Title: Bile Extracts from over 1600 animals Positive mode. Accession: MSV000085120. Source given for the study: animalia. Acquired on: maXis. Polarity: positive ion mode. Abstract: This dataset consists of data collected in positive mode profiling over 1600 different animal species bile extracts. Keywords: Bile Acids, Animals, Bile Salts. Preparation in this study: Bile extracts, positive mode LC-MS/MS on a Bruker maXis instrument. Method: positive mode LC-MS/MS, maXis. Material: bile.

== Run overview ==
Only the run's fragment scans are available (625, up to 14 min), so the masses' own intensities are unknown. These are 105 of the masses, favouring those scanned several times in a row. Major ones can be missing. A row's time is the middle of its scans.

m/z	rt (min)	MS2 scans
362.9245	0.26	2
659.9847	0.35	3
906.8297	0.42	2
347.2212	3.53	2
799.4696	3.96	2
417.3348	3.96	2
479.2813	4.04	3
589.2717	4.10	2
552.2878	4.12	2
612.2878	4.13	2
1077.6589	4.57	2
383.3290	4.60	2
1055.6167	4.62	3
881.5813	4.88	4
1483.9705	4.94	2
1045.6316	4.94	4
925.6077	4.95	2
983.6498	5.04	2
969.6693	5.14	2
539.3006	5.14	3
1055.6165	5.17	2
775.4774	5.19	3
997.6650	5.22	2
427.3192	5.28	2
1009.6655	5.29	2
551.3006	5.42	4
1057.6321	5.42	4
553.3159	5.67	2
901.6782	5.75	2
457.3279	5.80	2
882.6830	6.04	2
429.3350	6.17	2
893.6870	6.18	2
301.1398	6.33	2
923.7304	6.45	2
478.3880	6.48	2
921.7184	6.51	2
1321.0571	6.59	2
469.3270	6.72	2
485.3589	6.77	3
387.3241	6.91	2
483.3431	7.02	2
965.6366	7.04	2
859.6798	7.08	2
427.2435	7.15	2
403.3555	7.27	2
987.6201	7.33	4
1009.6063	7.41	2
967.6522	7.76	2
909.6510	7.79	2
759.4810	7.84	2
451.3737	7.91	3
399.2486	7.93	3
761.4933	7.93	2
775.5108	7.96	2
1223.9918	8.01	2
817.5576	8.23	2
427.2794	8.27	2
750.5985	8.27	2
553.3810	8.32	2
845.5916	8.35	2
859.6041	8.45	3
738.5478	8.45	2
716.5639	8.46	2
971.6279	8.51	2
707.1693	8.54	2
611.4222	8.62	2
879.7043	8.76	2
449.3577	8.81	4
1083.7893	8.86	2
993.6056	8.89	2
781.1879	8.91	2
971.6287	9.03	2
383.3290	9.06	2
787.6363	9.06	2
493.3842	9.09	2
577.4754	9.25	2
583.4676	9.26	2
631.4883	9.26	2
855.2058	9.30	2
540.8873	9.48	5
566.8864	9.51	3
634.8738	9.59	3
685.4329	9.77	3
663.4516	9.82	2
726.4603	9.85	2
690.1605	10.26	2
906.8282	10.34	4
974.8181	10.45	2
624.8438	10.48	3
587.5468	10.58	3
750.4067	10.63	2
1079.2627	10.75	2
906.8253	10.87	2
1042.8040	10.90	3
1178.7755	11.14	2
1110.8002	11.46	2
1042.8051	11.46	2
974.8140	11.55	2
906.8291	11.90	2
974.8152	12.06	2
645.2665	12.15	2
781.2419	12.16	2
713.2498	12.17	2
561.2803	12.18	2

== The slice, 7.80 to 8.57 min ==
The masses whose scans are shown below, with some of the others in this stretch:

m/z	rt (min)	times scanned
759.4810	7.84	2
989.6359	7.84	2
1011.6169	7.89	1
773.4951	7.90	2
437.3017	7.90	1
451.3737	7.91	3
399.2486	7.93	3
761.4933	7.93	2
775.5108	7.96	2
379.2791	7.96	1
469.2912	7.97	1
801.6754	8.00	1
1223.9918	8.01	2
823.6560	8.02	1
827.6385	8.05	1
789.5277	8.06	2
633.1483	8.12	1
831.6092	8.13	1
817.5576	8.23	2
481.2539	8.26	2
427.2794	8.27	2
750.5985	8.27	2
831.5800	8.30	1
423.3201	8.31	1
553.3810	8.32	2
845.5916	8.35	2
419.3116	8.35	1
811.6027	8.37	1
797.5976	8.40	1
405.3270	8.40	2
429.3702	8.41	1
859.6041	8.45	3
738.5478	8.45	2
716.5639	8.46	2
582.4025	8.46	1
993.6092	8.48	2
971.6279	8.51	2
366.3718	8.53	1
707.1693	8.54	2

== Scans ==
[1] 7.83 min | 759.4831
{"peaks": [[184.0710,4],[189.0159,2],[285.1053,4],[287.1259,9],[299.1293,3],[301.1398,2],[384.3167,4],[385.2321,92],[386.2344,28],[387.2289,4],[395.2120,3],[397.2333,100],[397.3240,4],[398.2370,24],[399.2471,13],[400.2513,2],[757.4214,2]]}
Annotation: Best ion formula, uncertain: C39H74KN2NaO6P+. Another ion of the same compound would help confirm this.

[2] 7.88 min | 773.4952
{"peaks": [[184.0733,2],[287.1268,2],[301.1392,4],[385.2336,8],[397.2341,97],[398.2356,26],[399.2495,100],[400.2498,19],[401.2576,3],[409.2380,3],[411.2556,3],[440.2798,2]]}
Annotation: Best ion formula, uncertain: C46H70NaO8+. Another ion of the same compound would help confirm this. (p = 0.68)

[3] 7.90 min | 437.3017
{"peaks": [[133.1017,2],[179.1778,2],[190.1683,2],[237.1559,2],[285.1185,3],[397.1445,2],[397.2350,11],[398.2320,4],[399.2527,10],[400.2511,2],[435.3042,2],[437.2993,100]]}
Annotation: The ion is C27H42NaO3+. Another ion of the same compound would help confirm this.

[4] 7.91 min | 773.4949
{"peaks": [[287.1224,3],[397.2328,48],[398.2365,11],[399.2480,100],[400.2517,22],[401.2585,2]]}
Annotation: Best ion formula, uncertain: C46H70NaO8+. Another ion of the same compound would help confirm this. (p = 0.69).
Peaks:
  399.2480 C23H36NaO4+
  397.2328 C23H34NaO4+

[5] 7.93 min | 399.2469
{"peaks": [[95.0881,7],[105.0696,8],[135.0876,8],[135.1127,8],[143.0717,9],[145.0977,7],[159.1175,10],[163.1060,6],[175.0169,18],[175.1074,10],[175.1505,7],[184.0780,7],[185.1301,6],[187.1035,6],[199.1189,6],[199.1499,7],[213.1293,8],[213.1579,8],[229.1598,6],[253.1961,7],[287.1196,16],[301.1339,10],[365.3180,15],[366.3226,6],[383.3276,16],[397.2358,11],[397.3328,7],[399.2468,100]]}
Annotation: Best ion formula, uncertain: C18H40O7P+. Another ion of the same compound would help confirm this.

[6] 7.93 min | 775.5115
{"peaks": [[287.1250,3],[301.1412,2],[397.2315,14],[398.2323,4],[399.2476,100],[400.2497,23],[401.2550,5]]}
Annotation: Best ion formula, uncertain: C46H72NaO8+. (p = 0.60).
Peaks:
  399.2476 C23H36NaO4+
  397.2315 C23H34NaO4+

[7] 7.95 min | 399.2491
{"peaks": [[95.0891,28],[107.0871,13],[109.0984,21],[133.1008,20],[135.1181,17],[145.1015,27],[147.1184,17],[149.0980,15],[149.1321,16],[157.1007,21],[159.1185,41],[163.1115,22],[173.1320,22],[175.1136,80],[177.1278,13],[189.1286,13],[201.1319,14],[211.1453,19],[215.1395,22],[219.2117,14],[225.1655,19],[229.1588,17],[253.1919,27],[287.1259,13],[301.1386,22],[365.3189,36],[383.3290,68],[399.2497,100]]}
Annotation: The ion is C18H40O7P+. Another ion of the same compound would help confirm this. Some main peaks are unassigned, so the spectrum may be mixed.

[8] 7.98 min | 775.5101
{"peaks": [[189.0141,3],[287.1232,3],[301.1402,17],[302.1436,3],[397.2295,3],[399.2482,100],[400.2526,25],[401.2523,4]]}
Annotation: Best ion formula, uncertain: C46H72NaO8+. (p = 0.74). Likely class: Benzene and substituted derivatives.
Peaks:
  399.2482 C23H36NaO4+

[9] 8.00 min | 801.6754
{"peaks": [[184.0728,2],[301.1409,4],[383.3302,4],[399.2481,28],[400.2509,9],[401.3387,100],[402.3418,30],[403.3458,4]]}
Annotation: The ion is C54H89O4+. (p = 1.00). Likely class: Steroids and steroid derivatives.
Peaks:
  401.3387 C27H45O2+
  383.3302 C27H43O+

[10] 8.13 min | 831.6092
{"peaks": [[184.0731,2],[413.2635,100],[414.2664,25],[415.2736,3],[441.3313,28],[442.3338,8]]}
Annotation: Best ion formula, uncertain: C47H89KN2O5P+. Another ion of the same compound would help confirm this.

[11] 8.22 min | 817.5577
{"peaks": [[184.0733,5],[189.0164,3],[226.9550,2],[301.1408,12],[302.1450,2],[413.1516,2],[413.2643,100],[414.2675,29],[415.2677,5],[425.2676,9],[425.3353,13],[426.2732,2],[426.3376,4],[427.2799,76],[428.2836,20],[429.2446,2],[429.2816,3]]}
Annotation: Best ion formula, uncertain: C47H79NO8P+. What was isolated is the M+1 isotope of that ion. (p = 0.59)

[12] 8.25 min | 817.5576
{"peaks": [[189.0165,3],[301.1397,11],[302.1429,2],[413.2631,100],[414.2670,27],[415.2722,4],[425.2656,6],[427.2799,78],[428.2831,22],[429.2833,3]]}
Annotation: Best ion formula, uncertain: C47H79NO8P+. What was isolated is the M+1 isotope of that ion. (p = 0.61)

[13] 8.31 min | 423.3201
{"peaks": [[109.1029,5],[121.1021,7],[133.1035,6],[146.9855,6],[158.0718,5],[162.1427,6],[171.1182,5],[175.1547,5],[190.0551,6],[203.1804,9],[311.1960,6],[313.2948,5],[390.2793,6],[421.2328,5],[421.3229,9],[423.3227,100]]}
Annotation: Best ion formula, uncertain: C27H44NaO2+. Another ion of the same compound would help confirm this.

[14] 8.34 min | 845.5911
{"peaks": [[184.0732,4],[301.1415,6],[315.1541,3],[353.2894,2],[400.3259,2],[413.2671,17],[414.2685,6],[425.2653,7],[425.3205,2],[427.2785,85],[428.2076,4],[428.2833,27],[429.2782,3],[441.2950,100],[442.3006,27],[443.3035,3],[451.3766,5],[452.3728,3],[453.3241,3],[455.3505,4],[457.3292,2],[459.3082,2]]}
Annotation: Best ion formula, uncertain: C46H85O13+. Another ion of the same compound would help confirm this. Some main peaks are unassigned, so the spectrum may be mixed.

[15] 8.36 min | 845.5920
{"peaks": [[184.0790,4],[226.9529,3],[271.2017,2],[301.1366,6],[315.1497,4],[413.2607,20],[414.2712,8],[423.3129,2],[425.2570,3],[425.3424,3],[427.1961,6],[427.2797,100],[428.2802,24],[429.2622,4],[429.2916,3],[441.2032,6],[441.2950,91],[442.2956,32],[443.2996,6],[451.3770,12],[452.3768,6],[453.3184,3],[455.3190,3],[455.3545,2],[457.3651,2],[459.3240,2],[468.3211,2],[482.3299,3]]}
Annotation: Best ion formula, uncertain: C46H85O13+. Another ion of the same compound would help confirm this. (p = 0.81).
Peaks:
  451.3770 C28H51O4+
  441.2950 C28H41O4+
  427.2797 C27H39O4+
  427.1961 C21H31O9+

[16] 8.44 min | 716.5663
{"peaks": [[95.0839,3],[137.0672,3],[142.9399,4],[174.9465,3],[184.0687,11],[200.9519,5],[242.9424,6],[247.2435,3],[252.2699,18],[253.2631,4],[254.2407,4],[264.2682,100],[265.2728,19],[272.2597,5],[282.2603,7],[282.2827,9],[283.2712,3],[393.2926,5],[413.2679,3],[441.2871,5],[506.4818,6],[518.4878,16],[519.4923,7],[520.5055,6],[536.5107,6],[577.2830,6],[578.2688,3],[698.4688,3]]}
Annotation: Likely the lipid HexCer 34:1;O3 (C40H77NO9, [M+H]+). This scan alone may not settle the call. (p = 0.89).
Peaks:
  520.5055 C34H66NO2+ loss of C6H12O7
  518.4878 C34H64NO2+ loss of C6H14O7
  272.2597 C16H34NO2+
  264.2682 C18H34N+
  252.2699 C17H34N+

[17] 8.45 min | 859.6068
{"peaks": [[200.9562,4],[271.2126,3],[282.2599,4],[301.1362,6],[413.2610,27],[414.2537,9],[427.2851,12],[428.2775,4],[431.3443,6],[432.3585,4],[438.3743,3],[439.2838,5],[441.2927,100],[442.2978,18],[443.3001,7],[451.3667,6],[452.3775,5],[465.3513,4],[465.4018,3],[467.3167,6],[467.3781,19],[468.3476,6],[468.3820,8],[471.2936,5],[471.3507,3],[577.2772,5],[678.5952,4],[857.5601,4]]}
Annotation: The ion is C52H84NaO8+. This scan alone may not settle the call. (p = 0.97).
Peaks:
  577.2772 C32H42NaO8+
  441.2927 C26H42NaO4+

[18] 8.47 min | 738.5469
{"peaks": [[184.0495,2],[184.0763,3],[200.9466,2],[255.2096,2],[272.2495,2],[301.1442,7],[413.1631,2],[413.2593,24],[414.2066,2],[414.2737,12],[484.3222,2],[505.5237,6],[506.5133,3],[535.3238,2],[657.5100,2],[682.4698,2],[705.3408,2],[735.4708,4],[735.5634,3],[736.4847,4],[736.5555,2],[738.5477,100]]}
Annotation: Appears at about the same time as scan 16, and the two masses fit one molecule, C40H77NO9, as [M+H]+ there and [M+Na]+ here. From this scan alone: Best ion formula, uncertain: C42H77NO7P+. This scan alone may not settle the call.

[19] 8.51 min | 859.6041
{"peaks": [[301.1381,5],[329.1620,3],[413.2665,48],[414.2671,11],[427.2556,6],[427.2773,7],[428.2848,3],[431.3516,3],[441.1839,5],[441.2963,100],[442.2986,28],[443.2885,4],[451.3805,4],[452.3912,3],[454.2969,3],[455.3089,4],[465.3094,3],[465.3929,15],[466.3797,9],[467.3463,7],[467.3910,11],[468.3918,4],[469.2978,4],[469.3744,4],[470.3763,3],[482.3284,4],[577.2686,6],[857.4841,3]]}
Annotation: The ion is C52H84NaO8+. This scan alone may not settle the call. (p = 0.97).
Peaks:
  469.2978 C29H41O5+
  467.3910 C32H51O2+
  467.3463 C29H48NaO3+
  455.3089 C27H44NaO4+
  427.2773 C25H40NaO4+
  301.1381 C16H22NaO4+

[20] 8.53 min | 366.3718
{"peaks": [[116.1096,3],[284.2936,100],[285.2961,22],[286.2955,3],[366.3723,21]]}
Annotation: Tentatively N-cyclohexyloctadecanamide, CCCCCCCCCCCCCCCCCC(=O)NC1CCCCC1 or a related isomer (C24H47NO, [M+H]+). This scan alone may not settle the call. (p = 0.60).
Peaks:
  366.3723 C24H48NO+ (precursor)
  284.2936 C18H38NO+ loss of C6H10

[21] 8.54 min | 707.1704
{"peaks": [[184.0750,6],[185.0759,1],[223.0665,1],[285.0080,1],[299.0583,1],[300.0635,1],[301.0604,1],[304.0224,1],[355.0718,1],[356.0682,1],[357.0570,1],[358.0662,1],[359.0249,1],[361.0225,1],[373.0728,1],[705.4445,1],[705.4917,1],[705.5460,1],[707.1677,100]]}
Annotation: Reads as siloxane background ion. This scan alone may not settle the call. (p = 0.93)

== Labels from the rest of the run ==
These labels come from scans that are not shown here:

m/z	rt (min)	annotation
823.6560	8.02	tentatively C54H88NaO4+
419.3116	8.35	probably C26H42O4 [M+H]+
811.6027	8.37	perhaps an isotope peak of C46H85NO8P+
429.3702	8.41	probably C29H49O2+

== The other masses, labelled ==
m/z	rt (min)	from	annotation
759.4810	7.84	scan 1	tentatively C39H74KN2NaO6P+
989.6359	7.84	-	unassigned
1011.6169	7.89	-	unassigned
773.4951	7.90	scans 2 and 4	tentatively C46H70NaO8+
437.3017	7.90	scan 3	probably C27H42NaO3+
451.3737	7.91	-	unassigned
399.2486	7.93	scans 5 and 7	tentatively C18H40O7P+
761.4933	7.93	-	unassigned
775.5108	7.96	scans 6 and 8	tentatively C46H72NaO8+
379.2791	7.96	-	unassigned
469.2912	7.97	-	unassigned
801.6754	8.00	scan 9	C54H89O4+
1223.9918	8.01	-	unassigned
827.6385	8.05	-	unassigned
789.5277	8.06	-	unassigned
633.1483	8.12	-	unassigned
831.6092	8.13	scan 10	tentatively C47H89KN2O5P+
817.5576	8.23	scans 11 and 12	perhaps an isotope peak of C47H79NO8P+
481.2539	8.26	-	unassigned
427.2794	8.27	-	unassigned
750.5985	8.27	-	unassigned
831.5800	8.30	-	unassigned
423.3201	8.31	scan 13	tentatively C27H44NaO2+
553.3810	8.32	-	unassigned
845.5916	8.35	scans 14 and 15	tentatively C46H85O13+ (the spectrum may be mixed)
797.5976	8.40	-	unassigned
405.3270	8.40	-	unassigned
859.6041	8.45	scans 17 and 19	probably C52H84NaO8+
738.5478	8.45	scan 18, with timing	tentatively C42H77NO7P+, though it may just be [M+Na]+ of the molecule that gives 716.5639 (likely HexCer 34:1;O3)
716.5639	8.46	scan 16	likely HexCer 34:1;O3, C40H77NO9 [M+H]+
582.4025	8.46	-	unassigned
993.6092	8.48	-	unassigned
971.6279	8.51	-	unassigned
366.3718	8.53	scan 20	tentatively N-cyclohexyloctadecanamide or an isomer, C24H47NO [M+H]+, usually a lab contaminant
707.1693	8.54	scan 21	probably a siloxane background ion